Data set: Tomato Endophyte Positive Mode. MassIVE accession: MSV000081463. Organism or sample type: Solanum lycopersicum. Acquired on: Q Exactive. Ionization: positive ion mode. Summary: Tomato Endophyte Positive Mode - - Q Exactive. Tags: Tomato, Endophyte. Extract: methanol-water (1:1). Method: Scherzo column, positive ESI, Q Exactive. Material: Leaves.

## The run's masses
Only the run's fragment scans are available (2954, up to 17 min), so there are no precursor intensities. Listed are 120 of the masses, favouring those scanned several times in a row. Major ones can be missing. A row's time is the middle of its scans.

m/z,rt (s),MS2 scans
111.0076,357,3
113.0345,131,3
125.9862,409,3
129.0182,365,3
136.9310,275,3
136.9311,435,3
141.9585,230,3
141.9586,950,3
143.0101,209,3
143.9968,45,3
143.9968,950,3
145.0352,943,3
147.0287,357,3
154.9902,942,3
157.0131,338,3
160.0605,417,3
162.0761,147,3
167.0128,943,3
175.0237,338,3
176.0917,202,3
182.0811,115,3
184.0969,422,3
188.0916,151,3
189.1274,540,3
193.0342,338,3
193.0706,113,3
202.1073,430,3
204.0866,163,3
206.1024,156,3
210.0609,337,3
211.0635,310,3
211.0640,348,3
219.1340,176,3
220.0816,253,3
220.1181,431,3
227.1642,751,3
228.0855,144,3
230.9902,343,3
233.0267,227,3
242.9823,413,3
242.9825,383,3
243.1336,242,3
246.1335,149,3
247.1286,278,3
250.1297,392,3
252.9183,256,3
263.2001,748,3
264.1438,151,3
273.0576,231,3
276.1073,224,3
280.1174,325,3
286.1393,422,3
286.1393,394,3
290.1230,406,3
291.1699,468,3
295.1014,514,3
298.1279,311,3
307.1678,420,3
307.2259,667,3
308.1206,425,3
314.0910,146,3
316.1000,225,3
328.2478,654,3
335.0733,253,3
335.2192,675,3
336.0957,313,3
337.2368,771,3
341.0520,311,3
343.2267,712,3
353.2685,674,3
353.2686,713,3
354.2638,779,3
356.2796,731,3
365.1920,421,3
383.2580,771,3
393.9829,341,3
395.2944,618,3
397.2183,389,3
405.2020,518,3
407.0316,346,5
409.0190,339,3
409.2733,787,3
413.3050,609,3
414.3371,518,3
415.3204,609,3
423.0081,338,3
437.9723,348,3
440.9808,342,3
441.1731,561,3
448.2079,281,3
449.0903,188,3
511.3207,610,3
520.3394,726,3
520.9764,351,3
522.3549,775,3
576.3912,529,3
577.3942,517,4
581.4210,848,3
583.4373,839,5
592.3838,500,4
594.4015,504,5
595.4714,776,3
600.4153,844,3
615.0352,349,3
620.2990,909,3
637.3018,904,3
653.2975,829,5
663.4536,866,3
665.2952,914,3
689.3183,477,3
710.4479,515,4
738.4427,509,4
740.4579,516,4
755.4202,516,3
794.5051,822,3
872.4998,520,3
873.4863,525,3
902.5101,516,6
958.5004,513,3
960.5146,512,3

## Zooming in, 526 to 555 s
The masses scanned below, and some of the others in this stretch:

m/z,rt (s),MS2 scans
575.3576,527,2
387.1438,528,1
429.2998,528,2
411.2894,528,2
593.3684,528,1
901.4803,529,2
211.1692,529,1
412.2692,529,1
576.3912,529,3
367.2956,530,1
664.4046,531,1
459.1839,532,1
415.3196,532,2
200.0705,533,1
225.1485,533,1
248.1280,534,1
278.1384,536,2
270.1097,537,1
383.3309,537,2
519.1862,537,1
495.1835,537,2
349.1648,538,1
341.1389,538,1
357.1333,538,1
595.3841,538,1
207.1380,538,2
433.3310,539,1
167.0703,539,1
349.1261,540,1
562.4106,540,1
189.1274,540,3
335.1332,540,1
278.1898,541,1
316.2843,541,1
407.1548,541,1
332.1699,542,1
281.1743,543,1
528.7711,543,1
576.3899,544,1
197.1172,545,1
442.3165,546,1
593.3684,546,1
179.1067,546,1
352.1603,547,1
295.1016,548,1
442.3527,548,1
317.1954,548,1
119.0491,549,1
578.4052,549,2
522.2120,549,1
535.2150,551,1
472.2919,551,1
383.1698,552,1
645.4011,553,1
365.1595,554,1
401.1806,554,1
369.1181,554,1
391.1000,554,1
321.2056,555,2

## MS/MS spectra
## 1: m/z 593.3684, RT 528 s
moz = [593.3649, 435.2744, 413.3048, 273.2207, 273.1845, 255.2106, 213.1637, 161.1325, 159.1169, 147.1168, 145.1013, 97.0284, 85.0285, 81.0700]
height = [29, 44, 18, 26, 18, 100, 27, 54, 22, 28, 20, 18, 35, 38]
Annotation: Ion C33H53O9+, likely [M+H]+ of C33H52O9; structure open. (p = 0.71). Class: Steroids and steroid derivatives.
Peak assignments: 593.3649: C33H53O9+ precursor | 435.2744: C25H39O6+ (C8H14O3 lost) | 413.3048: C27H41O3+ (C6H12O6 lost) | 273.2207: C19H29O+ | 273.1845: C18H25O2+ | 255.2106: C19H27+ | 213.1637: C16H21+ | 161.1325: C12H17+ | 159.1169: C12H15+ | 147.1168: C11H15+ | 145.1013: C11H13+ | 97.0284: C5H5O2+ | 85.0285: C4H5O2+ | 81.0700: C6H9+

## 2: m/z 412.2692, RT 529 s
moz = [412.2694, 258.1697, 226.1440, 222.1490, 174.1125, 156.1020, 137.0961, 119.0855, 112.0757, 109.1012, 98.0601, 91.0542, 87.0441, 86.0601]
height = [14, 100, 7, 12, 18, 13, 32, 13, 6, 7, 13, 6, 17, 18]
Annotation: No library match. Candidate ion formulas, none certain: C22H38NO6+, score 0.89. Assuming C22H38NO6+: fragment formulas: 258.1697 C13H24NO4+, 226.1440 C12H20NO3+, 222.1490 C13H20NO2+, 174.1125 C8H16NO3+, 156.1020 C8H14NO2+, 137.0961 C9H13O+, 119.0855 C9H11+, 109.1012 C8H13+, 91.0542 C7H7+, 87.0441 C4H7O2+.

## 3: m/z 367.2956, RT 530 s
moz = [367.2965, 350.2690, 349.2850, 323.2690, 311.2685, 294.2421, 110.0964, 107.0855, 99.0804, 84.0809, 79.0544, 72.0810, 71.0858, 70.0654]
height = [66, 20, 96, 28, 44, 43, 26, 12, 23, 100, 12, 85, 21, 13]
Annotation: Composition C21H39N2O3+; not identified further. (p = 0.99).
Peak assignments: 367.2965: C21H39N2O3+ precursor | 350.2690: C21H36NO3+ (NH3 lost) | 349.2850: C21H37N2O2+ (H2O lost) | 323.2690: C19H35N2O2+ (C2H4O lost) | 311.2685: C18H35N2O2+ (C3H4O lost) | 294.2421: C18H32NO2+ (C3H7NO lost) | 110.0964: C7H12N+ | 107.0855: C8H11+ | 99.0804: C6H11O+ | 84.0809: C5H10N+ | 79.0544: C6H7+ | 72.0810: C4H10N+ | 71.0858: C5H11+ | 70.0654: C4H8N+

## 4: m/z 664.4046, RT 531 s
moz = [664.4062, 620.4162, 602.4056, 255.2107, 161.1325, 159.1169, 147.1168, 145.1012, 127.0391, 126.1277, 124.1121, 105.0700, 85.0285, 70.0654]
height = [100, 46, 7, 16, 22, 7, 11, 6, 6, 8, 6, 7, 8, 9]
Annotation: Ion C36H58NO10+, likely [M+H]+ of C36H57NO10; structure open. (p = 0.97).
Peak assignments: 664.4062: C36H58NO10+ precursor | 620.4162: C35H58NO8+ (CO2 lost) | 602.4056: C35H56NO7+ (CH2O3 lost) | 255.2107: C19H27+ | 161.1325: C12H17+ | 159.1169: C12H15+ | 147.1168: C11H15+ | 145.1012: C11H13+ | 127.0391: C6H7O3+ | 126.1277: C8H16N+ | 124.1121: C8H14N+ | 105.0700: C8H9+ | 85.0285: C4H5O2+ | 70.0654: C4H8N+
Structure candidates for C36H57NO10 [M+H]+, most likely first: CC1CCC2(NC1)OC1CC3C4CCC5CC(OC6OC(COC(=O)CC(=O)O)C(O)C(O)C6O)CCC5(C)C4CCC3(C)C1C2C (in silico) (20%) | other (80%)

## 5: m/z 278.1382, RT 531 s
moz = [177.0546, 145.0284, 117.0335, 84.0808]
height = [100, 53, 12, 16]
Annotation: Composition C15H20NO4+; not identified further. (p = 0.93).
Peak assignments: 177.0546: C10H9O3+ (C5H11NO lost) | 145.0284: C9H5O2+ (C6H15NO2 lost) | 117.0335: C8H5O+ (C7H15NO3 lost) | 84.0808: C5H10N+ (C10H10O4 lost)

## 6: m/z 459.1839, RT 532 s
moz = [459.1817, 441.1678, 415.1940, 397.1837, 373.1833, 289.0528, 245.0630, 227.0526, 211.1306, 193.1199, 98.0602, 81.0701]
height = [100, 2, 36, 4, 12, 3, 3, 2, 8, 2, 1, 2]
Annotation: Ion C19H32NaO11+, likely [M+Na]+ of C19H32O11; structure open. (p = 0.84).
Peak assignments: 459.1817: C19H32NaO11+ precursor | 415.1940: C18H32NaO9+ (CO2 lost) | 397.1837: C18H30NaO8+ (CH2O3 lost) | 373.1833: C16H30NaO8+ (C3H2O3 lost) | 289.0528: C9H14NaO9+ (C10H18O2 lost) | 245.0630: C8H14NaO7+ | 227.0526: C8H12NaO6+ | 211.1306: C10H20NaO3+ | 193.1199: C10H18NaO2+ | 81.0701: C6H9+

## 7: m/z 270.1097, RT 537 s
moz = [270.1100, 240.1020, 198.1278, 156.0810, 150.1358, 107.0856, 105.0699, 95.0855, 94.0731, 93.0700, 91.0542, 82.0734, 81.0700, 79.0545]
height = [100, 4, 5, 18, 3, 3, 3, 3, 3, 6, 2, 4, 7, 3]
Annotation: Ion C14H17NNaO3+, likely [M+Na]+ of C14H17NO3; structure open. Another ion of the same compound would help confirm this. (p = 0.72).
Peak assignments: 270.1100: C14H17NNaO3+ precursor | 156.0810: C11H10N+ (C3H7NaO3 lost) | 107.0856: C8H11+ (C6H6NNaO3 lost) | 105.0699: C8H9+ (C6H8NNaO3 lost) | 95.0855: C7H11+ (C7H6NNaO3 lost) | 93.0700: C7H9+ (C7H8NNaO3 lost) | 91.0542: C7H7+ (C7H10NNaO3 lost) | 81.0700: C6H9+ (C8H8NNaO3 lost) | 79.0545: C6H7+ (C8H10NNaO3 lost)

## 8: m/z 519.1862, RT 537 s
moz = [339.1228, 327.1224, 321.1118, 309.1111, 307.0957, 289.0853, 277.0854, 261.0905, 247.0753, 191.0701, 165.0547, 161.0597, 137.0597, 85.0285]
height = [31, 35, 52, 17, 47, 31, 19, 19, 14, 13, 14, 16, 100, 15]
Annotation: [M+H]+ of C26H30O11; a weak lead is COc1cc(C2Oc3c(OC)cc(C=CC=O)cc3C2COC2OC(CO)C(O)C(O)C2O)ccc1O or something close to it. (p = 0.51).
Peak assignments: 339.1228: C20H19O5+ (C6H12O6 lost) | 327.1224: C19H19O5+ (C7H12O6 lost) | 321.1118: C20H17O4+ (C6H14O7 lost) | 309.1111: C19H17O4+ | 307.0957: C19H15O4+ | 277.0854: C18H13O3+ | 261.0905: C18H13O2+ | 247.0753: C17H11O2+ | 191.0701: C11H11O3+ | 165.0547: C9H9O3+ | 161.0597: C10H9O2+ | 137.0597: C8H9O2+ | 85.0285: C4H5O2+
Structure candidates for C26H30O11 [M+H]+, most likely first: COc1cc(C2Oc3c(OC)cc(C=CC=O)cc3C2COC2OC(CO)C(O)C(O)C2O)ccc1O (20%) | other (80%)

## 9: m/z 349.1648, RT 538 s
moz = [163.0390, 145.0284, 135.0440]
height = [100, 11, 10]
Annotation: Tentative composition C19H25O6+. (p = 0.59).
Peak assignments: 163.0390: C9H7O3+ (C10H18O3 lost) | 145.0284: C9H5O2+ | 135.0440: C8H7O2+
Structure candidates for C19H24O6 [M+H]+, most likely first: CC1CC(OC(=O)C=Cc2ccc(O)c(O)c2)(C(=O)O)CC(C)C1C (7%) | O=C(O)C=CCCCCCCCOC(=O)C=Cc1ccc(O)c(O)c1 (in silico) (4%) | other (89%)

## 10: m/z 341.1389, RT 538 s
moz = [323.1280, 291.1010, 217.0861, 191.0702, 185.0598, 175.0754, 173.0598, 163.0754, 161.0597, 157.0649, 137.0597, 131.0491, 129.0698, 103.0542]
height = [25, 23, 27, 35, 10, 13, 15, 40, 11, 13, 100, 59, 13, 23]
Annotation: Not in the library, but it fragments like Cyclovalone (COc1cc(C=C2CCCC(=Cc3ccc(O)c(OC)c3)C2=O)ccc1O) offset by -26.0157 = -C2H2. That gives C20H20O5 ([M+H]+). The link is tentative.
Peak assignments: 323.1280: C20H19O4+ (H2O lost) | 291.1010: C19H15O3+ | 217.0861: C13H13O3+ (C7H8O2 lost) | 191.0702: C11H11O3+ (C9H10O2 lost) | 185.0598: C12H9O2+ (C8H12O3 lost) | 175.0754: C11H11O2+ (C9H10O3 lost) | 163.0754: C10H11O2+ (C10H10O3 lost) | 161.0597: C10H9O2+ (C10H12O3 lost) | 157.0649: C11H9O+ (C9H12O4 lost) | 137.0597: C8H9O2+ | 131.0491: C9H7O+ | 129.0698: C10H9+ | 103.0542: C8H7+

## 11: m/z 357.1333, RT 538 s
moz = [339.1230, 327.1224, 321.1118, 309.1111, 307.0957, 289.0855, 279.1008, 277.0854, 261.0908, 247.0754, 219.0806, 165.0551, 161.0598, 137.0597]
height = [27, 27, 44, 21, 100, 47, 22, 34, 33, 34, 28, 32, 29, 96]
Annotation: Composition C20H21O6+; not identified further. May be an in-source fragment. (p = 1.00).
Peak assignments: 339.1230: C20H19O5+ (H2O lost) | 327.1224: C19H19O5+ (CH2O lost) | 321.1118: C20H17O4+ (2 H2O lost) | 309.1111: C19H17O4+ (CH4O2 lost) | 307.0957: C19H15O4+ | 289.0855: C19H13O3+ | 279.1008: C18H15O3+ (C2H6O3 lost) | 277.0854: C18H13O3+ | 261.0908: C18H13O2+ | 247.0754: C17H11O2+ | 219.0806: C16H11O+ (C4H10O5 lost) | 165.0551: C9H9O3+ (C11H12O3 lost) | 161.0598: C10H9O2+ (C10H12O4 lost) | 137.0597: C8H9O2+

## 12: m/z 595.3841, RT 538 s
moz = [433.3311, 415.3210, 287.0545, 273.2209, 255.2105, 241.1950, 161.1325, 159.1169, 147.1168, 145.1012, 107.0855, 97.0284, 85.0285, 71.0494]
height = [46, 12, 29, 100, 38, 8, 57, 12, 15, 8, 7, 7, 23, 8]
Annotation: Ion C33H55O9+, likely [M+H]+ of C33H54O9; structure open. (p = 0.98).
Peak assignments: 433.3311: C27H45O4+ (C6H10O5 lost) | 415.3210: C27H43O3+ (C6H12O6 lost) | 287.0545: C15H11O6+ | 273.2209: C19H29O+ | 255.2105: C19H27+ | 241.1950: C18H25+ | 161.1325: C12H17+ | 159.1169: C12H15+ | 147.1168: C11H15+ | 145.1012: C11H13+ | 107.0855: C8H11+ | 97.0284: C5H5O2+ | 85.0285: C4H5O2+ | 71.0494: C4H7O+

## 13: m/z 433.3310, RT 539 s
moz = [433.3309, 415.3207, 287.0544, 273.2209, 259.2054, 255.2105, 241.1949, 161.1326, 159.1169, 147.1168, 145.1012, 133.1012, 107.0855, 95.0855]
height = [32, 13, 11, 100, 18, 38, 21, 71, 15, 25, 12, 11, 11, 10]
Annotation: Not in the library, but it fragments like Tigogenin (CC1CCC2(OC1)OC1CC3C4CCC5CC(O)CCC5(C)C4CCC3(C)C1C2C) offset by +15.9949 = +O. That gives C27H44O4 ([M+H]+). Probably an extra oxygen (hydroxylated or oxidized form); the site is not known. The link is tentative.
Peak assignments: 433.3309: C27H45O4+ precursor | 273.2209: C19H29O+ (C8H16O3 lost) | 255.2105: C19H27+ (C8H18O4 lost) | 161.1326: C12H17+ | 159.1169: C12H15+ | 147.1168: C11H15+ | 145.1012: C11H13+ | 133.1012: C10H13+ | 107.0855: C8H11+ | 95.0855: C7H11+

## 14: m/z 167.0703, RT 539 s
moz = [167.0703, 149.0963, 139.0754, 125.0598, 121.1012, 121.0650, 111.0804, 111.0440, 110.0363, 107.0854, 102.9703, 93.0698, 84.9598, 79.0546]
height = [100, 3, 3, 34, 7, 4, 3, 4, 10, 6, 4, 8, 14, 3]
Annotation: Ion C9H11O3+, likely [M+H]+ of C9H10O3; structure open. (p = 0.98).
Peak assignments: 167.0703: C9H11O3+ precursor | 139.0754: C8H11O2+ (CO lost) | 125.0598: C7H9O2+ (C2H2O lost) | 121.0650: C8H9O+ (CH2O2 lost) | 111.0804: C7H11O+ (C2O2 lost) | 111.0440: C6H7O2+ (C3H4O lost) | 110.0363: C6H6O2+• | 93.0698: C7H9+ (C2H2O3 lost) | 79.0546: C6H7+ (C3H4O3 lost)

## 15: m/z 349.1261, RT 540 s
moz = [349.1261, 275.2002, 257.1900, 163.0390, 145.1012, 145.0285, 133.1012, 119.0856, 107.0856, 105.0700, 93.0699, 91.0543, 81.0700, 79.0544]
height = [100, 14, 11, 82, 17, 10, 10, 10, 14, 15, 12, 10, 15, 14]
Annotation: Tentative composition C16H22NaO7+. This scan alone may not settle the call. (p = 0.81).
Peak assignments: 349.1261: C16H22NaO7+ precursor | 163.0390: C9H7O3+ (C7H15NaO4 lost) | 145.1012: C11H13+ | 145.0285: C9H5O2+ | 133.1012: C10H13+ | 119.0856: C9H11+ | 107.0856: C8H11+ | 105.0700: C8H9+ | 93.0699: C7H9+ | 91.0543: C7H7+ | 81.0700: C6H9+ | 79.0544: C6H7+

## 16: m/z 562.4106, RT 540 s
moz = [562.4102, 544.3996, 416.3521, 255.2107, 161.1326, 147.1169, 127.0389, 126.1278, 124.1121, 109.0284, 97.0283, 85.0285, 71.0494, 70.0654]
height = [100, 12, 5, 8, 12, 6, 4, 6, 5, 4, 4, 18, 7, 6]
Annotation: Tentative composition C33H56NO6+. (p = 0.89).
Peak assignments: 562.4102: C33H56NO6+ precursor | 544.3996: C33H54NO5+ (H2O lost) | 416.3521: C27H46NO2+ (C6H10O4 lost) | 255.2107: C19H27+ | 161.1326: C12H17+ | 147.1169: C11H15+ | 127.0389: C6H7O3+ | 126.1278: C8H16N+ | 124.1121: C8H14N+ | 109.0284: C6H5O2+ | 97.0283: C5H5O2+ | 85.0285: C4H5O2+ | 71.0494: C4H7O+ | 70.0654: C4H8N+

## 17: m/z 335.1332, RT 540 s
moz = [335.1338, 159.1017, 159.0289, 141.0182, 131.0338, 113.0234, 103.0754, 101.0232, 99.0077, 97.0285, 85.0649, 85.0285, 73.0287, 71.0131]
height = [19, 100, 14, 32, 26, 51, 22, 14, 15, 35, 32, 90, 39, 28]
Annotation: Composition C14H23O9+; not identified further. (p = 0.98).
Peak assignments: 335.1338: C14H23O9+ precursor | 159.1017: C8H15O3+ (C6H8O6 lost) | 159.0289: C6H7O5+ (C8H16O4 lost) | 141.0182: C6H5O4+ (C8H18O5 lost) | 131.0338: C5H7O4+ | 113.0234: C5H5O3+ | 103.0754: C5H11O2+ | 101.0232: C4H5O3+ | 99.0077: C4H3O3+ | 97.0285: C5H5O2+ | 85.0649: C5H9O+ | 85.0285: C4H5O2+ | 73.0287: C3H5O2+ | 71.0131: C3H3O2+

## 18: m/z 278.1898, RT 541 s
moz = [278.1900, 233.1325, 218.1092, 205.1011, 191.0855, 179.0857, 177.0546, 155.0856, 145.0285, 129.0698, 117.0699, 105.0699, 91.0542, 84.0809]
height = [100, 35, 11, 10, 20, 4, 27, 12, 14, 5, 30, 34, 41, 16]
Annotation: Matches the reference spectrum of Amitriptyline. Formula C20H23N, ion [M+H]+, structure C(CCN(C)C)=C1c2ccccc2CCc2ccccc21. Regioisomers cannot be ruled out by MS2.
Peak assignments: 278.1900: C20H24N+ precursor | 233.1325: C18H17+ (C2H7N lost) | 218.1092: C17H14+• | 205.1011: C16H13+ (*C=C1c2ccccc2CCc2ccccc21) | 191.0855: C15H11+ (C5H13N lost) | 179.0857: C14H11+ (C6H13N lost) | 155.0856: C12H11+ (C8H13N lost) | 129.0698: C10H9+ (C10H15N lost) | 117.0699: C9H9+ (C11H15N lost) | 105.0699: C8H9+ (C12H15N lost) | 91.0542: C7H7+ benzyl/tropylium | 84.0809: C5H10N+ (C15H14 lost)

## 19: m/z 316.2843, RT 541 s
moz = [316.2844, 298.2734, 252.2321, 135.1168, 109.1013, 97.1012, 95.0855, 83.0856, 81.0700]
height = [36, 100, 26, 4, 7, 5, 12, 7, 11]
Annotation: Ion C18H38NO3+, likely [M+H]+ of C18H37NO3; structure open. (p = 0.84).
Peak assignments: 316.2844: C18H38NO3+ precursor | 298.2734: C18H36NO2+ (H2O lost) | 252.2321: C16H30NO+ | 135.1168: C10H15+ | 109.1013: C8H13+ | 97.1012: C7H13+ | 95.0855: C7H11+ | 83.0856: C6H11+ | 81.0700: C6H9+

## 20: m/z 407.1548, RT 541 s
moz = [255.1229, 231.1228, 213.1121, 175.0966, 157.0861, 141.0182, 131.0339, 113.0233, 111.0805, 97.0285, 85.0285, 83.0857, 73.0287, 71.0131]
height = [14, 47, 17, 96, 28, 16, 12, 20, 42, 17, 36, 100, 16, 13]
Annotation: Composition C17H27O11+; not identified further. (p = 0.93).
Peak assignments: 255.1229: C13H19O5+ (C4H8O6 lost) | 231.1228: C11H19O5+ (C6H8O6 lost) | 213.1121: C11H17O4+ (C6H10O7 lost) | 175.0966: C8H15O4+ | 157.0861: C8H13O3+ | 141.0182: C6H5O4+ | 131.0339: C5H7O4+ | 113.0233: C5H5O3+ | 111.0805: C7H11O+ | 97.0285: C5H5O2+ | 85.0285: C4H5O2+ | 83.0857: C6H11+ | 73.0287: C3H5O2+ | 71.0131: C3H3O2+

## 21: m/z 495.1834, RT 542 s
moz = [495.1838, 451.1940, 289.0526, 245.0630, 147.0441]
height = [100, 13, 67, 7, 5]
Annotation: Ion C22H32NaO11+, likely [M+Na]+ of C22H32O11; structure open. (p = 0.95).
Peak assignments: 495.1838: C22H32NaO11+ precursor | 451.1940: C21H32NaO9+ (CO2 lost) | 289.0526: C9H14NaO9+ | 245.0630: C8H14NaO7+ | 147.0441: C9H7O2+

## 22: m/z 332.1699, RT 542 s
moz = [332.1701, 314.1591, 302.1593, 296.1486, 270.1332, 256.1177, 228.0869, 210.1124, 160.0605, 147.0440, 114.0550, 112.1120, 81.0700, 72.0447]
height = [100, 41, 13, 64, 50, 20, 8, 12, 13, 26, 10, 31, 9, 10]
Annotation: Ion C15H26NO7+, likely [M+H]+ of C15H25NO7; structure open. (p = 0.70).
Peak assignments: 332.1701: C15H26NO7+ precursor | 314.1591: C15H24NO6+ (H2O lost) | 302.1593: C14H24NO6+ (CH2O lost) | 296.1486: C15H22NO5+ (2 H2O lost) | 270.1332: C13H20NO5+ (C2H6O2 lost) | 256.1177: C12H18NO5+ (C3H8O2 lost) | 228.0869: C10H14NO5+ (C5H12O2 lost) | 210.1124: C11H16NO3+ (C4H10O4 lost) | 160.0605: C6H10NO4+ (C9H16O3 lost) | 147.0440: C9H7O2+ | 114.0550: C5H8NO2+ | 112.1120: C7H14N+ | 81.0700: C6H9+ | 72.0447: C3H6NO+

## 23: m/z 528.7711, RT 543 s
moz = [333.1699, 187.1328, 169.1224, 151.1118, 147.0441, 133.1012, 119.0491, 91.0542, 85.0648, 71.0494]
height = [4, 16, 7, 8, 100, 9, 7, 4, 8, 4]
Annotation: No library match. Formula: undetermined. Small ions: 169.1224 C10H17O2+, 151.1118 C10H15O+, 133.1012 C10H13+, 85.0648 C5H9O+.

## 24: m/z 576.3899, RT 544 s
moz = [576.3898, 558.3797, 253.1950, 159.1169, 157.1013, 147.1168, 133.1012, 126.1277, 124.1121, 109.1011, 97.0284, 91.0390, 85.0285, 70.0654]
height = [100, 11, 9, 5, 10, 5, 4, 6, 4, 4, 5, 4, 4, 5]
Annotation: Composition C33H54NO7+; not identified further. (p = 1.00). Class: Steroids and steroid derivatives.
Peak assignments: 576.3898: C33H54NO7+ precursor | 558.3797: C33H52NO6+ (H2O lost) | 253.1950: C19H25+ | 159.1169: C12H15+ | 157.1013: C12H13+ | 147.1168: C11H15+ | 133.1012: C10H13+ | 126.1277: C8H16N+ | 124.1121: C8H14N+ | 109.1011: C8H13+ | 97.0284: C5H5O2+ | 91.0390: C3H7O3+ | 85.0285: C4H5O2+ | 70.0654: C4H8N+

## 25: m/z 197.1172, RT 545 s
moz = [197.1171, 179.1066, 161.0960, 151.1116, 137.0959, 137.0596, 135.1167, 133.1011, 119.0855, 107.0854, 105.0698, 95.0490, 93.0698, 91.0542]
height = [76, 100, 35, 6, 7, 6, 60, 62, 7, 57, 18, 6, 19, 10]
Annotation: Putatively Loliolide (C11H16O3, [M+H]+): CC1(C)CC(O)CC2(C)OC(=O)C=C12.
Peak assignments: 197.1171: C11H17O3+ precursor | 179.1066: C11H15O2+ (H2O lost) | 161.0960: C11H13O+ (2 H2O lost) | 151.1116: C10H15O+ (CH2O2 lost) | 137.0959: C9H13O+ (C2H4O2 lost) | 137.0596: C8H9O2+ (C3H8O lost) | 135.1167: C10H15+ (CH2O3 lost) | 133.1011: C10H13+ (CH2O2 + H2O lost) | 119.0855: C9H11+ (C2H6O3 lost) | 107.0854: C8H11+ (C3H6O3 lost) | 105.0698: C8H9+ (C3H8O3 lost) | 95.0490: C6H7O+ (C5H10O2 lost) | 93.0698: C7H9+ (C4H8O3 lost) | 91.0542: C7H7+ (C4H10O3 lost)

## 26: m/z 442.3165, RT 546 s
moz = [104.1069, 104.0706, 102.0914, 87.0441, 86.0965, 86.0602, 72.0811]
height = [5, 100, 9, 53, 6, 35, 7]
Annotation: Ion C24H44NO6+, likely [M+H]+ of C24H43NO6; structure open. (p = 0.84).
Peak assignments: 104.1069: C5H14NO+ | 104.0706: C4H10NO2+ | 102.0914: C5H12NO+ | 87.0441: C4H7O2+ | 86.0965: C5H12N+ | 86.0602: C4H8NO+ | 72.0811: C4H10N+

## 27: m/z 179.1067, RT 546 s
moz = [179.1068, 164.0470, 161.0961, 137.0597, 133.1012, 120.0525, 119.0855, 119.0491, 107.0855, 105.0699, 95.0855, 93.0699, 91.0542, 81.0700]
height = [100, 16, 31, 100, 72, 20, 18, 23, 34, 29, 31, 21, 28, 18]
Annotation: Appears at about the same time as scan 25, and the two masses fit one molecule, C11H16O3, as [M+H]+ there and [M+H-H2O]+ here. So this ion is probably C11H15O2+.
Peak assignments: 179.1068: C11H15O2+ precursor | 161.0961: C11H13O+ (H2O lost) | 137.0597: C8H9O2+ (C3H6 lost) | 133.1012: C10H13+ (CH2O2 lost) | 119.0855: C9H11+ (C2H4O2 lost) | 119.0491: C8H7O+ (C3H8O lost) | 107.0855: C8H11+ (C3H4O2 lost) | 105.0699: C8H9+ (C3H6O2 lost) | 95.0855: C7H11+ (C4H4O2 lost) | 93.0699: C7H9+ (C4H6O2 lost) | 91.0542: C7H7+ (C4H8O2 lost) | 81.0700: C6H9+ (C5H6O2 lost)

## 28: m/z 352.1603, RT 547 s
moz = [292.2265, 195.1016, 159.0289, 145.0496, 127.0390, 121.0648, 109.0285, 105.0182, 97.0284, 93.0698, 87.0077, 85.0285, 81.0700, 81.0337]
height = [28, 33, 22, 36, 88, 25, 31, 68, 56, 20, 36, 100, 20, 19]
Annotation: Tentative composition C14H26NO9+. This scan alone may not settle the call. (p = 0.69).
Peak assignments: 195.1016: C11H15O3+ | 159.0289: C6H7O5+ (C8H19NO4 lost) | 145.0496: C6H9O4+ | 127.0390: C6H7O3+ | 121.0648: C8H9O+ | 109.0285: C6H5O2+ | 105.0182: C3H5O4+ | 97.0284: C5H5O2+ | 93.0698: C7H9+ | 87.0077: C3H3O3+ | 85.0285: C4H5O2+ | 81.0700: C6H9+ | 81.0337: C5H5O+

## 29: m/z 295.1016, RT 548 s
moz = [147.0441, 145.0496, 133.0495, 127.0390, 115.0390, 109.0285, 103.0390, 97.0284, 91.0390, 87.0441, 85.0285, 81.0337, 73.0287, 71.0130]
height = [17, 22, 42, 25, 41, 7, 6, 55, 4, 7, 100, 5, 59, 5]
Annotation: Composition C11H19O9+; not identified further. (p = 1.00).
Peak assignments: 147.0441: C9H7O2+ | 145.0496: C6H9O4+ (C5H10O5 lost) | 133.0495: C5H9O4+ (C6H10O5 lost) | 127.0390: C6H7O3+ (C5H12O6 lost) | 115.0390: C5H7O3+ (C6H12O6 lost) | 109.0285: C6H5O2+ | 103.0390: C4H7O3+ (C7H12O6 lost) | 97.0284: C5H5O2+ (C6H14O7 lost) | 91.0390: C3H7O3+ | 87.0441: C4H7O2+ | 85.0285: C4H5O2+ | 81.0337: C5H5O+ | 73.0287: C3H5O2+ | 71.0130: C3H3O2+

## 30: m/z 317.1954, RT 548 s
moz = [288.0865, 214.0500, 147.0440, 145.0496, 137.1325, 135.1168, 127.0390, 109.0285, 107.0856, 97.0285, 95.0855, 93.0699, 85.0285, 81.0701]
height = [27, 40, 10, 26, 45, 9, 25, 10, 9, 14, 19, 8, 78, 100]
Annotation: Ion C16H29O6+, likely [M+H]+ of C16H28O6; structure open. (p = 0.87).
Peak assignments: 147.0440: C9H7O2+ | 145.0496: C6H9O4+ (C10H20O2 lost) | 137.1325: C10H17+ (C6H12O6 lost) | 135.1168: C10H15+ (C6H14O6 lost) | 127.0390: C6H7O3+ (C10H22O3 lost) | 109.0285: C6H5O2+ | 107.0856: C8H11+ | 97.0285: C5H5O2+ | 95.0855: C7H11+ | 93.0699: C7H9+ | 85.0285: C4H5O2+ | 81.0701: C6H9+

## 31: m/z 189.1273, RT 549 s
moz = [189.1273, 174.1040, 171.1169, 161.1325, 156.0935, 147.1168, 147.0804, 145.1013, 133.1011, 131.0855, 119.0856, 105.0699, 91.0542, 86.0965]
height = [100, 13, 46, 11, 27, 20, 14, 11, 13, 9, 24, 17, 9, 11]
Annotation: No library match. Formula: undetermined. Precursor loses H2O to 171.1169, CO to 161.1325, C2H2O to 147.1168, C3H6 to 147.0804. Small ions: 171.1169 C13H15+, 161.1325 C12H17+, 147.1168 C11H15+, 145.1013 C11H13+, 133.1011 C10H13+, 131.0855 C10H11+, 119.0856 C9H11+, 105.0699 C8H9+, 91.0542 C7H7+. Commonly read as 91.0542 (benzyl or tropylium), though other structures fit.

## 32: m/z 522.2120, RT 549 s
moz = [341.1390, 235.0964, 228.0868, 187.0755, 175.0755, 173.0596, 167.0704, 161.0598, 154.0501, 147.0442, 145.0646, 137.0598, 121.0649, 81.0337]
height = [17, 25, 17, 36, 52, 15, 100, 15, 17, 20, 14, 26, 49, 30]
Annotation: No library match. Candidate ion formulas, none certain: C29H32NO8+, score 0.77. Assuming C29H32NO8+: fragment formulas: 341.1390 C20H21O5+, 235.0964 C13H15O4+, 228.0868 C10H14NO5+, 187.0755 C12H11O2+, 175.0755 C11H11O2+, 173.0596 C11H9O2+, 167.0704 C9H11O3+, 161.0598 C10H9O2+, 154.0501 C7H8NO3+, 147.0442 C9H7O2+, 145.0646 C10H9O+, 137.0598 C8H9O2+, 121.0649 C8H9O+, 81.0337 C5H5O+.

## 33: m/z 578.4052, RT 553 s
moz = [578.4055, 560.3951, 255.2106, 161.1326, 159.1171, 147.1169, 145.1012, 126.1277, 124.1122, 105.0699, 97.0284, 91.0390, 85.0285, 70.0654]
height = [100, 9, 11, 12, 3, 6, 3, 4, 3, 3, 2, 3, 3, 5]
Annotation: Composition C33H56NO7+; not identified further. (p = 1.00).
Peak assignments: 578.4055: C33H56NO7+ precursor | 560.3951: C33H54NO6+ (H2O lost) | 255.2106: C19H27+ | 161.1326: C12H17+ | 159.1171: C12H15+ | 147.1169: C11H15+ | 145.1012: C11H13+ | 126.1277: C8H16N+ | 124.1122: C8H14N+ | 105.0699: C8H9+ | 97.0284: C5H5O2+ | 91.0390: C3H7O3+ | 85.0285: C4H5O2+ | 70.0654: C4H8N+

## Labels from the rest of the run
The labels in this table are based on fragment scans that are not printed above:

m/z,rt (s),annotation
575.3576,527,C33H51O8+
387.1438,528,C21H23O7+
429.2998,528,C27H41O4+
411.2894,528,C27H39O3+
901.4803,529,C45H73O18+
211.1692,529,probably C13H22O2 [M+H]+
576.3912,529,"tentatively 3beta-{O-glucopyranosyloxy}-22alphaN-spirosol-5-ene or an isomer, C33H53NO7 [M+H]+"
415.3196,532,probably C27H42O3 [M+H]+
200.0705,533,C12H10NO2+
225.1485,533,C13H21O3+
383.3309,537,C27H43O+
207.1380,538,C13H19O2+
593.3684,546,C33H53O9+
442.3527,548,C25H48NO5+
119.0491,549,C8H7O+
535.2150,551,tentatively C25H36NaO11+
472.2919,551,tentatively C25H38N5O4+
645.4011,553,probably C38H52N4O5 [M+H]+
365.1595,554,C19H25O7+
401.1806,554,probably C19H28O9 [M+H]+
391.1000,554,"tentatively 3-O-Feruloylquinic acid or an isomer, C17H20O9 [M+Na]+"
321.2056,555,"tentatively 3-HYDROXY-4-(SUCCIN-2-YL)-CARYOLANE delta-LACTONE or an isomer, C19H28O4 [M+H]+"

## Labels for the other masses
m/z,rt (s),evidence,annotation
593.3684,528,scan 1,probably C33H52O9 [M+H]+
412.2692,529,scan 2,unknown
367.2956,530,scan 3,C21H39N2O3+
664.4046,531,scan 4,probably C36H57NO10 [M+H]+
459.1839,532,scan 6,probably C19H32O11 [M+Na]+
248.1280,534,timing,probably [M+H]+ of the molecule that gives 270.1097 (C14H17NO3)
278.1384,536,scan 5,C15H20NO4+
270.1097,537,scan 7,probably C14H17NO3 [M+Na]+
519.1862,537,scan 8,"tentatively COc1cc(C2Oc3c(OC)cc(C=CC=O)cc3C2COC2OC(CO)C(O)C(O)C2O)ccc1O or an isomer, C26H30O11 [M+H]+"
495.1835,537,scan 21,probably C22H32O11 [M+Na]+
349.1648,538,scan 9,tentatively C19H25O6+
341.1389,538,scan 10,probably C20H20O5 [M+H]+
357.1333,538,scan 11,C20H21O6+
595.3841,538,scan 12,probably C33H54O9 [M+H]+
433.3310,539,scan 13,probably C27H44O4 [M+H]+
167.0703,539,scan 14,probably C9H10O3 [M+H]+
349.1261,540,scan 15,tentatively C16H22NaO7+
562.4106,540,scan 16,tentatively C33H56NO6+
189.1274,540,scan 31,unknown
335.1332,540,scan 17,C14H23O9+
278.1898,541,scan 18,"putatively Amitriptyline, C20H23N [M+H]+"
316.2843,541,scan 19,probably C18H37NO3 [M+H]+
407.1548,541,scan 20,C17H27O11+
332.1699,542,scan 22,probably C15H25NO7 [M+H]+
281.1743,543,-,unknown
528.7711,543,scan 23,unknown
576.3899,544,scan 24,C33H54NO7+
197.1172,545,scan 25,"putatively Loliolide, C11H16O3 [M+H]+"
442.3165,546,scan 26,probably C24H43NO6 [M+H]+
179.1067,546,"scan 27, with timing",probably [M+H-H2O]+ of the molecule that gives 197.1172 (putatively Loliolide)
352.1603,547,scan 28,tentatively C14H26NO9+
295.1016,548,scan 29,C11H19O9+
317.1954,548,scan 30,probably C16H28O6 [M+H]+
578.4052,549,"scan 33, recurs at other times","C33H56NO7+ (perhaps background, or a peak's tail)"
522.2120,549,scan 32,unknown
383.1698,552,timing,probably [M+H-H2O]+ of the molecule that gives 401.1806 (C19H28O9)
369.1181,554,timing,probably [M+H]+ of the molecule that gives 391.1000 (tentatively 3-O-Feruloylquinic acid or an isomer)

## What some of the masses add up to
- At 537 s, 2 masses probably come from one molecule, C14H17NO3: 270.1097 [M+Na]+ and 248.1280 [M+H]+.
- At 545 s, 2 masses probably come from one molecule, putatively Loliolide (C11H16O3): 197.1172 [M+H]+ and 179.1067 [M+H-H2O]+.
- At 554 s, 2 masses probably come from one molecule, C19H28O9: 401.1806 [M+H]+ and 383.1698 [M+H-H2O]+.
- At 554 s, 2 masses probably come from one molecule, tentatively 3-O-Feruloylquinic acid or an isomer (C17H20O9): 391.1000 [M+Na]+ and 369.1181 [M+H]+.